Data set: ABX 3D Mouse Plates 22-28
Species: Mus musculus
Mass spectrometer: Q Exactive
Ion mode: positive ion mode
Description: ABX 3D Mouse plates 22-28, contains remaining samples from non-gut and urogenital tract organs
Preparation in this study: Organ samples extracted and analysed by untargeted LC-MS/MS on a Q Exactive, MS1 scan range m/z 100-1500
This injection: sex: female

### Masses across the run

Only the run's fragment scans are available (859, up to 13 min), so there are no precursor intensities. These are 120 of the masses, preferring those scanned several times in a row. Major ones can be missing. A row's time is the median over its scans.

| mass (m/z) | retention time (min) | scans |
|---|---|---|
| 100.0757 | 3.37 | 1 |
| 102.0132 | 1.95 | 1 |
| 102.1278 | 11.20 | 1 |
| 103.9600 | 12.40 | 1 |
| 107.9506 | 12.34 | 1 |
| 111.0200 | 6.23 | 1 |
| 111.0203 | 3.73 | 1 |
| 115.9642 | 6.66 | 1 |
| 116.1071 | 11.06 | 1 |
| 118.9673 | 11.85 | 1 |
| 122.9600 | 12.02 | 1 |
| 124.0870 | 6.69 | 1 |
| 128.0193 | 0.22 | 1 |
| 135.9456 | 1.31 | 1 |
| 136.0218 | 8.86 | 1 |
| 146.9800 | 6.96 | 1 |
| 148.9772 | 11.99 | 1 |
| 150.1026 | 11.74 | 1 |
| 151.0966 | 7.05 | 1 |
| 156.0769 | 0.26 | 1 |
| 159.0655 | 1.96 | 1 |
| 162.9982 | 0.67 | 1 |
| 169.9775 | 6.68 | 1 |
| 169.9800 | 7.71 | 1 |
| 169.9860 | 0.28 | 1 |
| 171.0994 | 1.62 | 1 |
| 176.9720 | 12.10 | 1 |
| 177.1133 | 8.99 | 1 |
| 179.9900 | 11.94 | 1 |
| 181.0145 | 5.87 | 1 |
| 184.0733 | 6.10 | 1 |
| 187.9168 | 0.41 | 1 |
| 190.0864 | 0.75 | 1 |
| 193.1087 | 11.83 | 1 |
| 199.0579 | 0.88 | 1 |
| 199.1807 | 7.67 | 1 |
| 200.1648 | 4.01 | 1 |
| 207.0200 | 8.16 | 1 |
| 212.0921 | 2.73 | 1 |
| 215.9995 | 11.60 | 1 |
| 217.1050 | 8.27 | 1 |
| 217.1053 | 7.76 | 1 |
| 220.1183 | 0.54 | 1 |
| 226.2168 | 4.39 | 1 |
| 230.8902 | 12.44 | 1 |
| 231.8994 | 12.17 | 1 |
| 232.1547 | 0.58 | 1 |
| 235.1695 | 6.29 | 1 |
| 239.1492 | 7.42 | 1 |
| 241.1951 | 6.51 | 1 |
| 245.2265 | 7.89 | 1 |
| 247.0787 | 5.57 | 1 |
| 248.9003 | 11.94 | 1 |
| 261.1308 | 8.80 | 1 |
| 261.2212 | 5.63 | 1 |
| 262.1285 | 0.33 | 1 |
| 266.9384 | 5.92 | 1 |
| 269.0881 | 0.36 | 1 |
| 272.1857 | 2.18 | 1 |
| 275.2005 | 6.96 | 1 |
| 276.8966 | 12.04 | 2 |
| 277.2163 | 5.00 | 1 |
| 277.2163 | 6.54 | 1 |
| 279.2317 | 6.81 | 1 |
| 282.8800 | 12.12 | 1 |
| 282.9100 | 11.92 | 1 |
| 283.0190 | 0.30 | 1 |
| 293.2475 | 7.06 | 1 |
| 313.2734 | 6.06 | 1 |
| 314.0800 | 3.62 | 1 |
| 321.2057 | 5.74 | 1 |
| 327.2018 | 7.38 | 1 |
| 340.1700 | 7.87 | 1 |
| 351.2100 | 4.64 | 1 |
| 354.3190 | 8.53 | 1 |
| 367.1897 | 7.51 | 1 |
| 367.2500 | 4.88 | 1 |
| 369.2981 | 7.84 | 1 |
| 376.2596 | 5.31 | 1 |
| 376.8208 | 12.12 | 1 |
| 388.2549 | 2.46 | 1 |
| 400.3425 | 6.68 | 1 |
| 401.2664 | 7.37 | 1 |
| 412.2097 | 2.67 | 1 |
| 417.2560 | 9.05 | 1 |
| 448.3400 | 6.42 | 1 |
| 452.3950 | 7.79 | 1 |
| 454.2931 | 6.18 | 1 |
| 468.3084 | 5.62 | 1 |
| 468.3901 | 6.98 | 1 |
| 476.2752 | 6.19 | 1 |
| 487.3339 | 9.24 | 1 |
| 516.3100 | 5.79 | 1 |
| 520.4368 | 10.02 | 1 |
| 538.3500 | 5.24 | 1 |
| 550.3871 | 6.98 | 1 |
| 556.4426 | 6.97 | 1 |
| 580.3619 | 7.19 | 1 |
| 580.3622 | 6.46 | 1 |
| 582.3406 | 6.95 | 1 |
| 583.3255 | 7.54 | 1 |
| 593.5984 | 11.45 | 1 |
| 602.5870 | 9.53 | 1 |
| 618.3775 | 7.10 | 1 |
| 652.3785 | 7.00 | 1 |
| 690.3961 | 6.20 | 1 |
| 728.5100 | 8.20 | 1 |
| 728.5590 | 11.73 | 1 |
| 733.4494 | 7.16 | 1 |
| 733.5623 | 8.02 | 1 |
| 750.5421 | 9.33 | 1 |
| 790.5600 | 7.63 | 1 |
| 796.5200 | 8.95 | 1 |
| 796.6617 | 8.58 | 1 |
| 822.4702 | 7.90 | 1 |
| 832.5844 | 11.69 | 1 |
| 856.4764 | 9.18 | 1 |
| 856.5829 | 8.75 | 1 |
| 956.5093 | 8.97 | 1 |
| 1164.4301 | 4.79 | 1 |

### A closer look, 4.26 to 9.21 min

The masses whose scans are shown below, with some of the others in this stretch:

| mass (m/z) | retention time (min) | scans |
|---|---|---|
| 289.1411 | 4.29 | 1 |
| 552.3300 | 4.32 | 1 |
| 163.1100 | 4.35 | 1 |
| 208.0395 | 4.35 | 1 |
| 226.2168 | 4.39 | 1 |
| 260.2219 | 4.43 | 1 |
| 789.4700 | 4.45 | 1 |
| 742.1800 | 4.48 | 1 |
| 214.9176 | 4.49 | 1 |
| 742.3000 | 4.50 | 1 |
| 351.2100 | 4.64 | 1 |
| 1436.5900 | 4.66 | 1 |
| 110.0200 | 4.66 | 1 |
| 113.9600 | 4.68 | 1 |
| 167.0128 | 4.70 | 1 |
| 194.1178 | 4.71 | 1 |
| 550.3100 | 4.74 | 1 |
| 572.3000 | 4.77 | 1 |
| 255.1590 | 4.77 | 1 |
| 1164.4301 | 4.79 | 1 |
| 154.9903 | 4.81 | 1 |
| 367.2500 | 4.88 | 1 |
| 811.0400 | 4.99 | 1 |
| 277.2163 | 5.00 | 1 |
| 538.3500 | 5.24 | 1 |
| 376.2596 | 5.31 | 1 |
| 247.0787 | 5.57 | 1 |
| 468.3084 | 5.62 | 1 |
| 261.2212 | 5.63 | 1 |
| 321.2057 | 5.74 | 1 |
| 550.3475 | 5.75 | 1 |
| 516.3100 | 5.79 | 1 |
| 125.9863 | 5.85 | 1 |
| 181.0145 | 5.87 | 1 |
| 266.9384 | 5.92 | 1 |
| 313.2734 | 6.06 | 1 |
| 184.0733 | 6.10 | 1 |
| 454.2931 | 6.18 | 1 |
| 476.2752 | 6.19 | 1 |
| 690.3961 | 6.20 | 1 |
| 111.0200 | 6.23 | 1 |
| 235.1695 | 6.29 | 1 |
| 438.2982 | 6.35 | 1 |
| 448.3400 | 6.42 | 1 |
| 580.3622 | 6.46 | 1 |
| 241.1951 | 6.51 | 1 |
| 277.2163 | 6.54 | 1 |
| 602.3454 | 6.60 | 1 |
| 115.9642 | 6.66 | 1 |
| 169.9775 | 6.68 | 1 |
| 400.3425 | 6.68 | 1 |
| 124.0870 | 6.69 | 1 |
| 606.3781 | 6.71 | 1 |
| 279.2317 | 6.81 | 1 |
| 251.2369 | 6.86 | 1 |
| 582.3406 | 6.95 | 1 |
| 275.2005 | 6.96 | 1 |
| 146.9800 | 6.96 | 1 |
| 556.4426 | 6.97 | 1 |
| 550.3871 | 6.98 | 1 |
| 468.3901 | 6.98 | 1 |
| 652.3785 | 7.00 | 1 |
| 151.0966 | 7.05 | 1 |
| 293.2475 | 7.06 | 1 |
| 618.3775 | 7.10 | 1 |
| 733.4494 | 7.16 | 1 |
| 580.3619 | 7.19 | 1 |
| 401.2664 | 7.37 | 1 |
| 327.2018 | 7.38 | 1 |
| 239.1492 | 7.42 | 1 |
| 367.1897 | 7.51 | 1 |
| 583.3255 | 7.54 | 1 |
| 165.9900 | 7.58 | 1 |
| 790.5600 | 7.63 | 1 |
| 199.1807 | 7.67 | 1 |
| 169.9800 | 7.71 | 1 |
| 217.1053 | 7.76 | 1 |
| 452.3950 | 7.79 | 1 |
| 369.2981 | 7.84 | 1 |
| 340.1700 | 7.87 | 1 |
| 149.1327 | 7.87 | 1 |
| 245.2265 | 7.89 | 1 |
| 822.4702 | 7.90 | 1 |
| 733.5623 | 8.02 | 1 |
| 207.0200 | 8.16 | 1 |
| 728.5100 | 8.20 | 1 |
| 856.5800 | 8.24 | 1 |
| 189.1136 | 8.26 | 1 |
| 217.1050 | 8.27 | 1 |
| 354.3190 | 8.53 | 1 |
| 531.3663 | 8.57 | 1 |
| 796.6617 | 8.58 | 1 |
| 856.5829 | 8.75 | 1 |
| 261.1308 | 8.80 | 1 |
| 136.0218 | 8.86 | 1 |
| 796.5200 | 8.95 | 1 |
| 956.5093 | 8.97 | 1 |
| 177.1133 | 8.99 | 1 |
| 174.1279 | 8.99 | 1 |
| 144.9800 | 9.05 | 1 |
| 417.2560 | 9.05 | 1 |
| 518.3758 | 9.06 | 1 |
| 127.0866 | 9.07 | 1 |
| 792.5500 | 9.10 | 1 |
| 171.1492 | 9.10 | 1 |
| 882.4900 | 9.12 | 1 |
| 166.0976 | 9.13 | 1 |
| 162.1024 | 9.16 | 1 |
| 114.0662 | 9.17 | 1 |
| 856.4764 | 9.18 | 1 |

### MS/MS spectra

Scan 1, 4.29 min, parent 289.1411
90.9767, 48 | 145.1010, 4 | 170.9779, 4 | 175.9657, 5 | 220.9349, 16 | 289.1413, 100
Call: Best ion formula, uncertain: C15H22NaO4+. This scan alone may not settle the call.

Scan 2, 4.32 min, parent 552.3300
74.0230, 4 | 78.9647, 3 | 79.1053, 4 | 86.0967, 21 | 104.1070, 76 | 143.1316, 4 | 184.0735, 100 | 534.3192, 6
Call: Tentatively the lipid LPC 18:2;O2 (C26H50NO9P, [M+H]+). Estimated probability 0.91.
Peak formulas, by exact mass: m/z 534.3192 C26H49NO8P+ loss of H2O; m/z 184.0735 C5H15NO4P+; m/z 104.1070 C5H14NO+; m/z 86.0967 C5H12N+

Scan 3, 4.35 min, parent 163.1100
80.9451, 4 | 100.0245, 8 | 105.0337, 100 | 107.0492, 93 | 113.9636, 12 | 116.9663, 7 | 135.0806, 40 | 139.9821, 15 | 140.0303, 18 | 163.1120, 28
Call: C11H15O+; most likely C11H14O as [M+H]+. No structure assigned. Estimated probability 0.85.
Peak formulas, by exact mass: m/z 163.1120 C11H15O+ (precursor); m/z 135.0806 C9H11O+ loss of C2H4; m/z 107.0492 C7H7O+ loss of C4H8; m/z 105.0337 C7H5O+ loss of C4H10

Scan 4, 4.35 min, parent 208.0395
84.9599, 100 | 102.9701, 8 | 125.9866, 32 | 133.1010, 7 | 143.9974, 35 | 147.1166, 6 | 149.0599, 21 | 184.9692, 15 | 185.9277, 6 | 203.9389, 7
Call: Reads as inorganic or metal-containing ion. Estimated probability 0.80.

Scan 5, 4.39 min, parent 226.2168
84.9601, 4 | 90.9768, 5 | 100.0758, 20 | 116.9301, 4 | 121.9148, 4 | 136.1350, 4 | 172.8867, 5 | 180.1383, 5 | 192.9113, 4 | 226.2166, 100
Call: Best ion formula, uncertain: C14H28NO+.

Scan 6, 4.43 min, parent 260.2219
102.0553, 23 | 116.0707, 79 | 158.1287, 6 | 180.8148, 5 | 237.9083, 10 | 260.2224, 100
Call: C14H30NO3+; most likely C14H29NO3 as [M+H]+. No structure assigned. Estimated probability 0.81.
Peak formulas, by exact mass: m/z 260.2224 C14H30NO3+ (precursor); m/z 116.0707 C5H10NO2+; m/z 102.0553 C4H8NO2+

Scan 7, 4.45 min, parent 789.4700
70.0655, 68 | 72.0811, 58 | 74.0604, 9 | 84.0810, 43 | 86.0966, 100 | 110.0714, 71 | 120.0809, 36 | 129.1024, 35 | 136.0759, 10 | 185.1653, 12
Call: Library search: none. No formula scored well. By mass alone: 136.0759 C8H10NO+, 129.1024 C6H13N2O+, 120.0809 C8H10N+, 110.0714 C5H8N3+, 86.0966 C5H12N+, 84.0810 C5H10N+, 74.0604 C3H8NO+, 72.0811 C4H10N+, 70.0655 C4H8N+. Possible markers: 120.0809 (phenylalanine immonium), 110.0714 (histidine immonium), 84.0810 (lysine or pipecolate immonium).

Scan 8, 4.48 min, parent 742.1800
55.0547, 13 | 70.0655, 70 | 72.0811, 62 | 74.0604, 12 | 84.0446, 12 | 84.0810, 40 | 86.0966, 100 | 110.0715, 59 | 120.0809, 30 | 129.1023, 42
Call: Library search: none. No formula scored well. By mass alone: 129.1023 C6H13N2O+, 120.0809 C8H10N+, 110.0715 C5H8N3+, 86.0966 C5H12N+, 84.0810 C5H10N+, 84.0446 C4H6NO+, 74.0604 C3H8NO+, 72.0811 C4H10N+, 70.0655 C4H8N+, 55.0547 C4H7+. Possible markers: 120.0809 (phenylalanine immonium), 110.0715 (histidine immonium), 86.0966 (leucine or isoleucine immonium).

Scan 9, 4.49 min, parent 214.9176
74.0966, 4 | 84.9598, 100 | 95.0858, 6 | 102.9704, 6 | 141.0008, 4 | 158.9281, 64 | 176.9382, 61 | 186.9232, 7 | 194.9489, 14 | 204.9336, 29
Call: Reads as inorganic or metal-containing ion. Estimated probability 0.80.

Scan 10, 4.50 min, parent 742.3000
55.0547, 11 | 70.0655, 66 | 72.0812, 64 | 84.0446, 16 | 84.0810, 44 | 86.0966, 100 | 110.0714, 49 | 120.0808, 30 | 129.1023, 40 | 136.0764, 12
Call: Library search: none. Ranked ion formulas (unconfirmed): C28H48N5O18+ 0.60. The first would be C28H47N5O18 as [M+H]+. Under C28H48N5O18+: assigned ions: 136.0764 C8H10NO+, 129.1023 C6H13N2O+, 120.0808 C8H10N+, 110.0714 C5H8N3+, 86.0966 C5H12N+, 84.0810 C5H10N+, 84.0446 C4H6NO+, 72.0812 C4H10N+, 70.0655 C4H8N+, 55.0547 C4H7+.

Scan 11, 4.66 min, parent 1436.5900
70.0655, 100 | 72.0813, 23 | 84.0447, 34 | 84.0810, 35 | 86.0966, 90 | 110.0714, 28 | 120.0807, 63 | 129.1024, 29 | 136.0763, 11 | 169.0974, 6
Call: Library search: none. No formula scored well. By mass alone: 169.0974 C8H13N2O2+, 136.0763 C8H10NO+, 129.1024 C6H13N2O+, 120.0807 C8H10N+, 110.0714 C5H8N3+, 86.0966 C5H12N+, 84.0810 C5H10N+, 84.0447 C4H6NO+, 72.0813 C4H10N+, 70.0655 C4H8N+. Possible markers: 120.0807 (phenylalanine immonium), 110.0714 (histidine immonium), 86.0966 (leucine or isoleucine immonium).

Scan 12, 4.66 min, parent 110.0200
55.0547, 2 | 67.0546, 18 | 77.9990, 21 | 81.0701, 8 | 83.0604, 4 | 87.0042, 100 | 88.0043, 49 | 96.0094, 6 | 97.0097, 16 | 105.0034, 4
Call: Reads as inorganic or metal-containing ion. Estimated probability 0.91.

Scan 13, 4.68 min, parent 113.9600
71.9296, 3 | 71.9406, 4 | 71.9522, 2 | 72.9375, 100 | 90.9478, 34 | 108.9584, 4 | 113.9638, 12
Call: Reads as inorganic or metal-containing ion. Estimated probability 0.80.

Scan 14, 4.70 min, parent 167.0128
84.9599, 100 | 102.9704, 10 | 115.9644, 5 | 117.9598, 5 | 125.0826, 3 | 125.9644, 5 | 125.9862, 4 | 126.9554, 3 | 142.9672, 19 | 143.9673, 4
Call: Reads as inorganic or metal-containing ion. Estimated probability 0.80.

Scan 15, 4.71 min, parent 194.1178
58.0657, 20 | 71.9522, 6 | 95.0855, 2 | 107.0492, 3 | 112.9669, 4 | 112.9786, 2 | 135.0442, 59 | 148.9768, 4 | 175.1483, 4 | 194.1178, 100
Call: Tentatively (4-carboxyphenyl)methyl-trimethylazanium, C[N+](C)(C)Cc1ccc(C(=O)O)cc1 (C11H16NO2, [M]+). Estimated probability 0.55.
Chance of each structure for C11H16NO2 [M]+: (4-carboxyphenyl)methyl-trimethylazanium, C[N+](C)(C)Cc1ccc(C(=O)O)cc1: 0.55; (3-carboxyphenyl)methyl-trimethylazanium, C[N+](C)(C)Cc1cccc(C(=O)O)c1: 0.06; something else: 0.39
Peak formulas, by exact mass: m/z 194.1178 C11H16NO2+ (precursor); m/z 135.0442 C8H7O2+ loss of C3H9N; m/z 107.0492 C7H7O+ loss of C4H9NO; m/z 58.0657 C3H8N+

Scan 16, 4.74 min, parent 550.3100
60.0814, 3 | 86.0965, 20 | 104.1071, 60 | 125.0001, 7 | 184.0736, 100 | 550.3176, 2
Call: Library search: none. No formula scored well. By mass alone: 104.1071 C5H14NO+, 86.0965 C5H12N+. Possible markers: 104.1071 (choline).

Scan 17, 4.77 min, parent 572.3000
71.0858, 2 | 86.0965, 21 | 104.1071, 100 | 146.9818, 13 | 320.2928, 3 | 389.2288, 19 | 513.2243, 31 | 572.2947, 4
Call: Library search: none. No formula scored well. By mass alone: 104.1071 C5H14NO+, 86.0965 C5H12N+. Possible markers: 104.1071 (choline), 86.0965 (leucine or isoleucine immonium).

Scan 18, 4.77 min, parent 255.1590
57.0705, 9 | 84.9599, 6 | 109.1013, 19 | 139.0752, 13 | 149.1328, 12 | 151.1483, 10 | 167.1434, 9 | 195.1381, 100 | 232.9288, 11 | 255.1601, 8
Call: C14H23O4+; most likely C14H22O4 as [M+H]+. No structure assigned. Estimated probability 0.90.
Peak formulas, by exact mass: m/z 255.1601 C14H23O4+ (precursor); m/z 195.1381 C12H19O2+ loss of C2H4O2; m/z 167.1434 C11H19O+ loss of C3H4O3; m/z 151.1483 C11H19+; m/z 149.1328 C11H17+; m/z 139.0752 C8H11O2+; m/z 109.1013 C8H13+; m/z 57.0705 C4H9+

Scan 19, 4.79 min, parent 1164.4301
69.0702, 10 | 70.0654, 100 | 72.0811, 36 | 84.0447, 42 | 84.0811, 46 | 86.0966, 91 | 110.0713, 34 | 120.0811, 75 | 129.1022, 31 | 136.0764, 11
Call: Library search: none. No formula scored well. By mass alone: 136.0764 C8H10NO+, 129.1022 C6H13N2O+, 120.0811 C8H10N+, 110.0713 C5H8N3+, 86.0966 C5H12N+, 84.0811 C5H10N+, 84.0447 C4H6NO+, 72.0811 C4H10N+, 70.0654 C4H8N+, 69.0702 C5H9+. Possible markers: 120.0811 (phenylalanine immonium), 110.0713 (histidine immonium), 86.0966 (leucine or isoleucine immonium).

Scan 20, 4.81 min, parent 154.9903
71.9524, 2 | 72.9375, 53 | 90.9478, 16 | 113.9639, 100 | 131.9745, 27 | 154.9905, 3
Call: Reads as inorganic or metal-containing ion. Estimated probability 0.80.

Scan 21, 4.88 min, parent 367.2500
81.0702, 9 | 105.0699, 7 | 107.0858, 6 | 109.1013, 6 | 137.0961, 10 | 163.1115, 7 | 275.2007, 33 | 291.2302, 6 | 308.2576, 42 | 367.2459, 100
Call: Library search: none. No formula scored well. By mass alone: 137.0961 C9H13O+, 109.1013 C8H13+, 107.0858 C8H11+, 105.0699 C8H9+, 81.0702 C6H9+.

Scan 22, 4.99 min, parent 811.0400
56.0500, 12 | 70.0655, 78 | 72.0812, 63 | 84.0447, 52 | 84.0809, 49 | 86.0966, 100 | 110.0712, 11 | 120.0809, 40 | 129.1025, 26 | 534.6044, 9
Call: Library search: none. No formula scored well. By mass alone: 129.1025 C6H13N2O+, 120.0809 C8H10N+, 110.0712 C5H8N3+, 86.0966 C5H12N+, 84.0809 C5H10N+, 84.0447 C4H6NO+, 72.0812 C4H10N+, 70.0655 C4H8N+, 56.0500 C3H6N+. Possible markers: 120.0809 (phenylalanine immonium), 86.0966 (leucine or isoleucine immonium), 84.0809 (lysine or pipecolate immonium).

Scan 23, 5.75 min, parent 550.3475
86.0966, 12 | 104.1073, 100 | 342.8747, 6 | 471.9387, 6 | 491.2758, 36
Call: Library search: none. No formula scored well. Mass differences fit C3H9N to 491.2758. By mass alone: 104.1073 C5H14NO+, 86.0966 C5H12N+. Possible markers: 104.1073 (choline).

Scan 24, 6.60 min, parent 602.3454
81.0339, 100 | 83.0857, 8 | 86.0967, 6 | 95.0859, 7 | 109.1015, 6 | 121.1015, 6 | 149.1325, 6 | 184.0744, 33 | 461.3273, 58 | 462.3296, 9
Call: Best ion formula, uncertain: C28H54NNaO9P+. This scan alone may not settle the call. Estimated probability 0.66.
Peak formulas, by exact mass: m/z 149.1325 C11H17+; m/z 121.1015 C9H13+; m/z 109.1015 C8H13+; m/z 95.0859 C7H11+; m/z 86.0967 C5H12N+; m/z 83.0857 C6H11+; m/z 81.0339 C5H5O+

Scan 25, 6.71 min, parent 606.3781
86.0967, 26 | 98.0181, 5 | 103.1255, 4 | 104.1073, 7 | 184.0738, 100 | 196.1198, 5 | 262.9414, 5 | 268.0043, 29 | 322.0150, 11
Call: Best ion formula, uncertain: C30H57NO9P+. Estimated probability 0.78. Likely class: Glycerophospholipids. This scan alone may not settle the call.
Peak formulas, by exact mass: m/z 184.0738 C5H15NO4P+; m/z 104.1073 C5H14NO+; m/z 86.0967 C5H12N+

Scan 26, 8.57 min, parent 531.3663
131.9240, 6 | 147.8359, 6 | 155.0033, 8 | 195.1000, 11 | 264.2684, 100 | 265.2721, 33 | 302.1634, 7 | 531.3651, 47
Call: Best ion formula, uncertain: C30H52NaO6+. This scan alone may not settle the call. Much of the strong signal is not assigned to this ion.

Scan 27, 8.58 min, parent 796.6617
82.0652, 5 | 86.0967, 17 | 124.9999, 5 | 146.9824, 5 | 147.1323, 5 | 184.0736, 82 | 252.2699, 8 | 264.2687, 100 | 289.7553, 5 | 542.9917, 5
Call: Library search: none. No formula scored well. By mass alone: 86.0967 C5H12N+, 82.0652 C5H8N+.

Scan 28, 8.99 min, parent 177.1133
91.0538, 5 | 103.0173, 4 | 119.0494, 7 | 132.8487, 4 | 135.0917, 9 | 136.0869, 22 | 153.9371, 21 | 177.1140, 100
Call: Best ion formula, uncertain: C9H13N4+. Estimated probability 0.50.
Peak formulas, by exact mass: m/z 177.1140 C9H13N4+ (precursor); m/z 136.0869 C7H10N3+ loss of C2H3N; m/z 135.0917 C8H11N2+ loss of CH2N2; m/z 91.0538 C7H7+ loss of C2H6N4

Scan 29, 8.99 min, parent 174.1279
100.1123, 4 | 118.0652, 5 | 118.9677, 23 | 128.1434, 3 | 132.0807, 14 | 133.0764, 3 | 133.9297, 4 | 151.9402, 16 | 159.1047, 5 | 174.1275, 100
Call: C12H16N+; most likely C12H15N as [M+H]+. No structure assigned.

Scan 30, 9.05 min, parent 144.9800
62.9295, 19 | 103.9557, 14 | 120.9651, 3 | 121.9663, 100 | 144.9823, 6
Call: Reads as inorganic or metal-containing ion. This scan alone may not settle the call. Estimated probability 0.76.

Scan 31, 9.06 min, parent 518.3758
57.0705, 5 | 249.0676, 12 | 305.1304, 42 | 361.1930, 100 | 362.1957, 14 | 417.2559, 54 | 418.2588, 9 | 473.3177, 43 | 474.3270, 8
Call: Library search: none. Ranked ion formulas (unconfirmed): C31H53NO3P+ 0.22. Mass differences fit C2H7N to 473.3177.

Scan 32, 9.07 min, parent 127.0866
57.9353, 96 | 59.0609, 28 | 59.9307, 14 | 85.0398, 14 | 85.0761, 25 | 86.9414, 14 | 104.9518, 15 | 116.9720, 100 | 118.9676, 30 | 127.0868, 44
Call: C6H11N2O+; most likely C6H10N2O as [M+H]+. No structure assigned.

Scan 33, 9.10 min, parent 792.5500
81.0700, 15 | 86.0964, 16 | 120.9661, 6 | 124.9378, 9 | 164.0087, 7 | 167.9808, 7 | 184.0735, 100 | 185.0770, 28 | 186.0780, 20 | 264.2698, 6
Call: C45H79NO8P+; most likely C45H78NO8P as [M+H]+. No structure assigned. Estimated probability 0.86. Likely class: Glycerophospholipids.
Peak formulas, by exact mass: m/z 264.2698 C18H34N+; m/z 184.0735 C5H15NO4P+; m/z 86.0964 C5H12N+; m/z 81.0700 C6H9+

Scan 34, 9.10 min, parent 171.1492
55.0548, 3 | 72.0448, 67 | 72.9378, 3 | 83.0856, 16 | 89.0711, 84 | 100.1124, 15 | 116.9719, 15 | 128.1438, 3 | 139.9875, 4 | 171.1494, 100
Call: Tentatively 3-Cyclohexyl-1,1-dimethylurea, CN(C)C(=O)NC1CCCCC1 (C9H18N2O, [M+H]+). Estimated probability 0.58.
Chance of each structure for C9H18N2O [M+H]+: 3-Cyclohexyl-1,1-dimethylurea, CN(C)C(=O)NC1CCCCC1: 0.58; something else: 0.42
Peak formulas, by exact mass: m/z 171.1494 C9H19N2O+ (precursor); m/z 100.1124 C6H14N+ loss of C3H5NO; m/z 89.0711 C3H9N2O+ loss of C6H10; m/z 83.0856 C6H11+ loss of C3H8N2O; m/z 72.0448 C3H6NO+ loss of C6H13N; m/z 55.0548 C4H7+

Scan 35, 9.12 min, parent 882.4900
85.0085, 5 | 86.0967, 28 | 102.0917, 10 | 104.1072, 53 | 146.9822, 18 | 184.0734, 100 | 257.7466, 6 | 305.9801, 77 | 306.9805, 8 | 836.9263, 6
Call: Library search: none. No formula scored well. By mass alone: 104.1072 C5H14NO+, 102.0917 C5H12NO+, 86.0967 C5H12N+. Possible markers: 104.1072 (choline).

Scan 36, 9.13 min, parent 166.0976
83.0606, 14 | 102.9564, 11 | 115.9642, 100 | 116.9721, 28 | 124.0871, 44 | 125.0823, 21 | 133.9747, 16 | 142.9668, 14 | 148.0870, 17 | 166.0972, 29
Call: Best ion formula, uncertain: C8H12N3O+. This scan alone may not settle the call. Much of the strong signal is not assigned to this ion.

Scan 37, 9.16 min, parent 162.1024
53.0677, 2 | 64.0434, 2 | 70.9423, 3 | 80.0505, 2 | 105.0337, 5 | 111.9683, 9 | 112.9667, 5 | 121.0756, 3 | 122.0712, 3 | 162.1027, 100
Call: The ion is C9H12N3+. This scan alone may not settle the call.

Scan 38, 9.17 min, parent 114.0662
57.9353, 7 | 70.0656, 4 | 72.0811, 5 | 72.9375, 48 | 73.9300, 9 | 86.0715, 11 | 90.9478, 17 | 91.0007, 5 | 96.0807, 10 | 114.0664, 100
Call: The ion is C4H8N3O+.

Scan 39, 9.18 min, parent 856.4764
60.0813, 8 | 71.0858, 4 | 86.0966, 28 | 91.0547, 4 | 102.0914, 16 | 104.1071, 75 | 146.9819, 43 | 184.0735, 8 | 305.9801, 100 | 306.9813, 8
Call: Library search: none. No formula scored well. By mass alone: 104.1071 C5H14NO+, 102.0914 C5H12NO+, 86.0966 C5H12N+, 60.0813 C3H10N+. Possible markers: 104.1071 (choline).

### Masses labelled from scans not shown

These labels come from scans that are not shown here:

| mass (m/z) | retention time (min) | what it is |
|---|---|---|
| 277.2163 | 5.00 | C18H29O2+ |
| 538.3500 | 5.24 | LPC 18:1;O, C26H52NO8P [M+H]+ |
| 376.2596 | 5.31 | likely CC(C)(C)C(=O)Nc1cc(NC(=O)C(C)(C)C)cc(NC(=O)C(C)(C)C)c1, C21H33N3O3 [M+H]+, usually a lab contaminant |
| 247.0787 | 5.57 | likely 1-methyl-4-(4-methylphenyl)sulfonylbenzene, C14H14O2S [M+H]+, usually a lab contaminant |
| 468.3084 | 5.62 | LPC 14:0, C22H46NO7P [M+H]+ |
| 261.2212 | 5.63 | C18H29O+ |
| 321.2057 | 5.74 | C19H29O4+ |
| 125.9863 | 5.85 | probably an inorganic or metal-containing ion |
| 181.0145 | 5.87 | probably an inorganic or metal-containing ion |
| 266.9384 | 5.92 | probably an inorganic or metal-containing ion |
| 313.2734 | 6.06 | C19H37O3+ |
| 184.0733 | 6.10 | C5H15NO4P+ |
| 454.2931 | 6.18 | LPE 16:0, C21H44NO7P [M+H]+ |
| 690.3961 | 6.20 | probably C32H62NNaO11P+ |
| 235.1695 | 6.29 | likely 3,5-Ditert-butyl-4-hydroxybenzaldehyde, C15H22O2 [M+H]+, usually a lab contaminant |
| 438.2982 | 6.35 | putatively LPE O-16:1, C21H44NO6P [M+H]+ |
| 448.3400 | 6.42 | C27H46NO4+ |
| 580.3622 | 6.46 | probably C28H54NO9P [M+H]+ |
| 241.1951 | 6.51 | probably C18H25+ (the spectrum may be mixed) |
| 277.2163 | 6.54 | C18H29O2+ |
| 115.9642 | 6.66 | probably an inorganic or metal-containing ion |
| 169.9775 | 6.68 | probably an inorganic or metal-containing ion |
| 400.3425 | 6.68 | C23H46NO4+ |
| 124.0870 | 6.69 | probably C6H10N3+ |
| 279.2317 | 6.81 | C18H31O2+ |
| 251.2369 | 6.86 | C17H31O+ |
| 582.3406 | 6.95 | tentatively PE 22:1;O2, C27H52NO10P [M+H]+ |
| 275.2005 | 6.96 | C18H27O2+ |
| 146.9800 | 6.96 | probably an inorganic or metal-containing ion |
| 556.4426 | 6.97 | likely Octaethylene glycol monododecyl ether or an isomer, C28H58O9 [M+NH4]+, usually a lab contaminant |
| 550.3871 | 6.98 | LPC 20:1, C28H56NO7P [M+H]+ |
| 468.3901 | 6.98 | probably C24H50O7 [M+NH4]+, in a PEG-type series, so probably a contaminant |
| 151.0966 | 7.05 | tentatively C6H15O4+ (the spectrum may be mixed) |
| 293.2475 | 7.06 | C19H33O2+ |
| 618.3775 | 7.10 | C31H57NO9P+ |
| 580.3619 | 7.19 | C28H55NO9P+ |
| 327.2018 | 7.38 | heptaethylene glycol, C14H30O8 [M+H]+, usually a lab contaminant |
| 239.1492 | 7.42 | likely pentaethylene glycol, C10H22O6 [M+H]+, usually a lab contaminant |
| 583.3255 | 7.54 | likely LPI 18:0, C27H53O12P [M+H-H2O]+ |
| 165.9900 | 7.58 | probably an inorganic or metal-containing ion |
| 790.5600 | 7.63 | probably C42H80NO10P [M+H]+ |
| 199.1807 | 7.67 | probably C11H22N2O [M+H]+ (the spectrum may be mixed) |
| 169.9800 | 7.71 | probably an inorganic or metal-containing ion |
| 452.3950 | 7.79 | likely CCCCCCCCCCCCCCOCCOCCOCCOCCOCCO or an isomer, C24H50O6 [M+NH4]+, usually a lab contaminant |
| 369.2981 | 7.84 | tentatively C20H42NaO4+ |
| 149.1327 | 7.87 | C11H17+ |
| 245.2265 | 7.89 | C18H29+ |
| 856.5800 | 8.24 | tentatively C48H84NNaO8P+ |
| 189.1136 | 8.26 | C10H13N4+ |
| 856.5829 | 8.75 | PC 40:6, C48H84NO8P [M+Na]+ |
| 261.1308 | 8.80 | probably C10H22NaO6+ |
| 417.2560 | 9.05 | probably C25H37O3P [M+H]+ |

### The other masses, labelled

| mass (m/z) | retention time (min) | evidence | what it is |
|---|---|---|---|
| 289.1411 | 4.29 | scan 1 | tentatively C15H22NaO4+ |
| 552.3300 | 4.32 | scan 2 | tentatively LPC 18:2;O2, C26H50NO9P [M+H]+ |
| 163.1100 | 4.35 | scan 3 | probably C11H14O [M+H]+ |
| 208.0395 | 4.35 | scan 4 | probably an inorganic or metal-containing ion |
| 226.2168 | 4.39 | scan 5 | tentatively C14H28NO+ |
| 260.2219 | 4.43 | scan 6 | probably C14H29NO3 [M+H]+ |
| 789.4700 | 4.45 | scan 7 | unknown |
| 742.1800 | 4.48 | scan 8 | unknown |
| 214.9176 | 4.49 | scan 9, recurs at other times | probably an inorganic or metal-containing ion (perhaps background, or a peak's tail) |
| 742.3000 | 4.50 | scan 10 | unknown |
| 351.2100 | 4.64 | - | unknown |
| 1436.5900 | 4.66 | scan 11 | unknown |
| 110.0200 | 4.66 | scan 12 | probably an inorganic or metal-containing ion |
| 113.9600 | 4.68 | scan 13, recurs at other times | probably an inorganic or metal-containing ion (perhaps background, or a peak's tail) |
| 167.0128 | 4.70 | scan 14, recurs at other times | probably an inorganic or metal-containing ion (perhaps background, or a peak's tail) |
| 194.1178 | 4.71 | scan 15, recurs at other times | tentatively (4-carboxyphenyl)methyl-trimethylazanium, C11H16NO2 [M]+, usually a lab contaminant (perhaps background, or a peak's tail) |
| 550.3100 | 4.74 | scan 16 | unknown |
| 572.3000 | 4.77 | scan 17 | unknown |
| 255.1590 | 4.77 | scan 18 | probably C14H22O4 [M+H]+ |
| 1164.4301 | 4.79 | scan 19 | unknown |
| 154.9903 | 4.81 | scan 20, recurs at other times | probably an inorganic or metal-containing ion (perhaps background, or a peak's tail) |
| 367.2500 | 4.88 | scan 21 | unknown |
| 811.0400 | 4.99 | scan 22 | unknown |
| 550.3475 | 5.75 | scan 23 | unknown |
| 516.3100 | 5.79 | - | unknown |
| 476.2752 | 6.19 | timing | probably [M+Na]+ of the molecule that gives 454.2931 (LPE 16:0) |
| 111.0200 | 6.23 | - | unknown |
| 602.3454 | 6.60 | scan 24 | tentatively C28H54NNaO9P+ |
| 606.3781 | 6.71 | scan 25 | tentatively C30H57NO9P+ |
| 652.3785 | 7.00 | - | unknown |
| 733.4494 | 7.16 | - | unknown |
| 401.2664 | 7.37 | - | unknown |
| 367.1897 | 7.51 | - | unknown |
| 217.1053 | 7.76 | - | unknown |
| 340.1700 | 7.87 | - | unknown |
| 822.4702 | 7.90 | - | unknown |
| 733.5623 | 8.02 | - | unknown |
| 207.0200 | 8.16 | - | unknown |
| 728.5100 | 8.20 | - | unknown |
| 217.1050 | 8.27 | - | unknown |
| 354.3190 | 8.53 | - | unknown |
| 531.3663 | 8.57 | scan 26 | tentatively C30H52NaO6+ (the spectrum may be mixed) |
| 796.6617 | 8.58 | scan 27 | unknown |
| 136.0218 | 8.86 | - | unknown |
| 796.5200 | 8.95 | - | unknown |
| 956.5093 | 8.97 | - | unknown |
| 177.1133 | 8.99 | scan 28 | tentatively C9H13N4+ |
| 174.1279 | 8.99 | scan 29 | probably C12H15N [M+H]+ |
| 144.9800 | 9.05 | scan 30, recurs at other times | probably an inorganic or metal-containing ion (perhaps background, or a peak's tail) |
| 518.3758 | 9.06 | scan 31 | unknown |
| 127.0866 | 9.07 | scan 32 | probably C6H10N2O [M+H]+ |
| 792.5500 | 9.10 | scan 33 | probably C45H78NO8P [M+H]+ |
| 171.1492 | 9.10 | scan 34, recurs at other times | tentatively 3-Cyclohexyl-1,1-dimethylurea, C9H18N2O [M+H]+ (perhaps background, or a peak's tail) |
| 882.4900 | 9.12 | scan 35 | unknown |
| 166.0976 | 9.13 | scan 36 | tentatively C8H12N3O+ (the spectrum may be mixed) |
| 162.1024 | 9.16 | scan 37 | probably C9H12N3+ |
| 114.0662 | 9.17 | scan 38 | probably C4H8N3O+ |
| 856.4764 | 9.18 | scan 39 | unknown |

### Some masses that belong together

- At 6.18 min, 2 masses probably come from one molecule, LPE 16:0 (C21H44NO7P): 454.2931 [M+H]+ and 476.2752 [M+Na]+.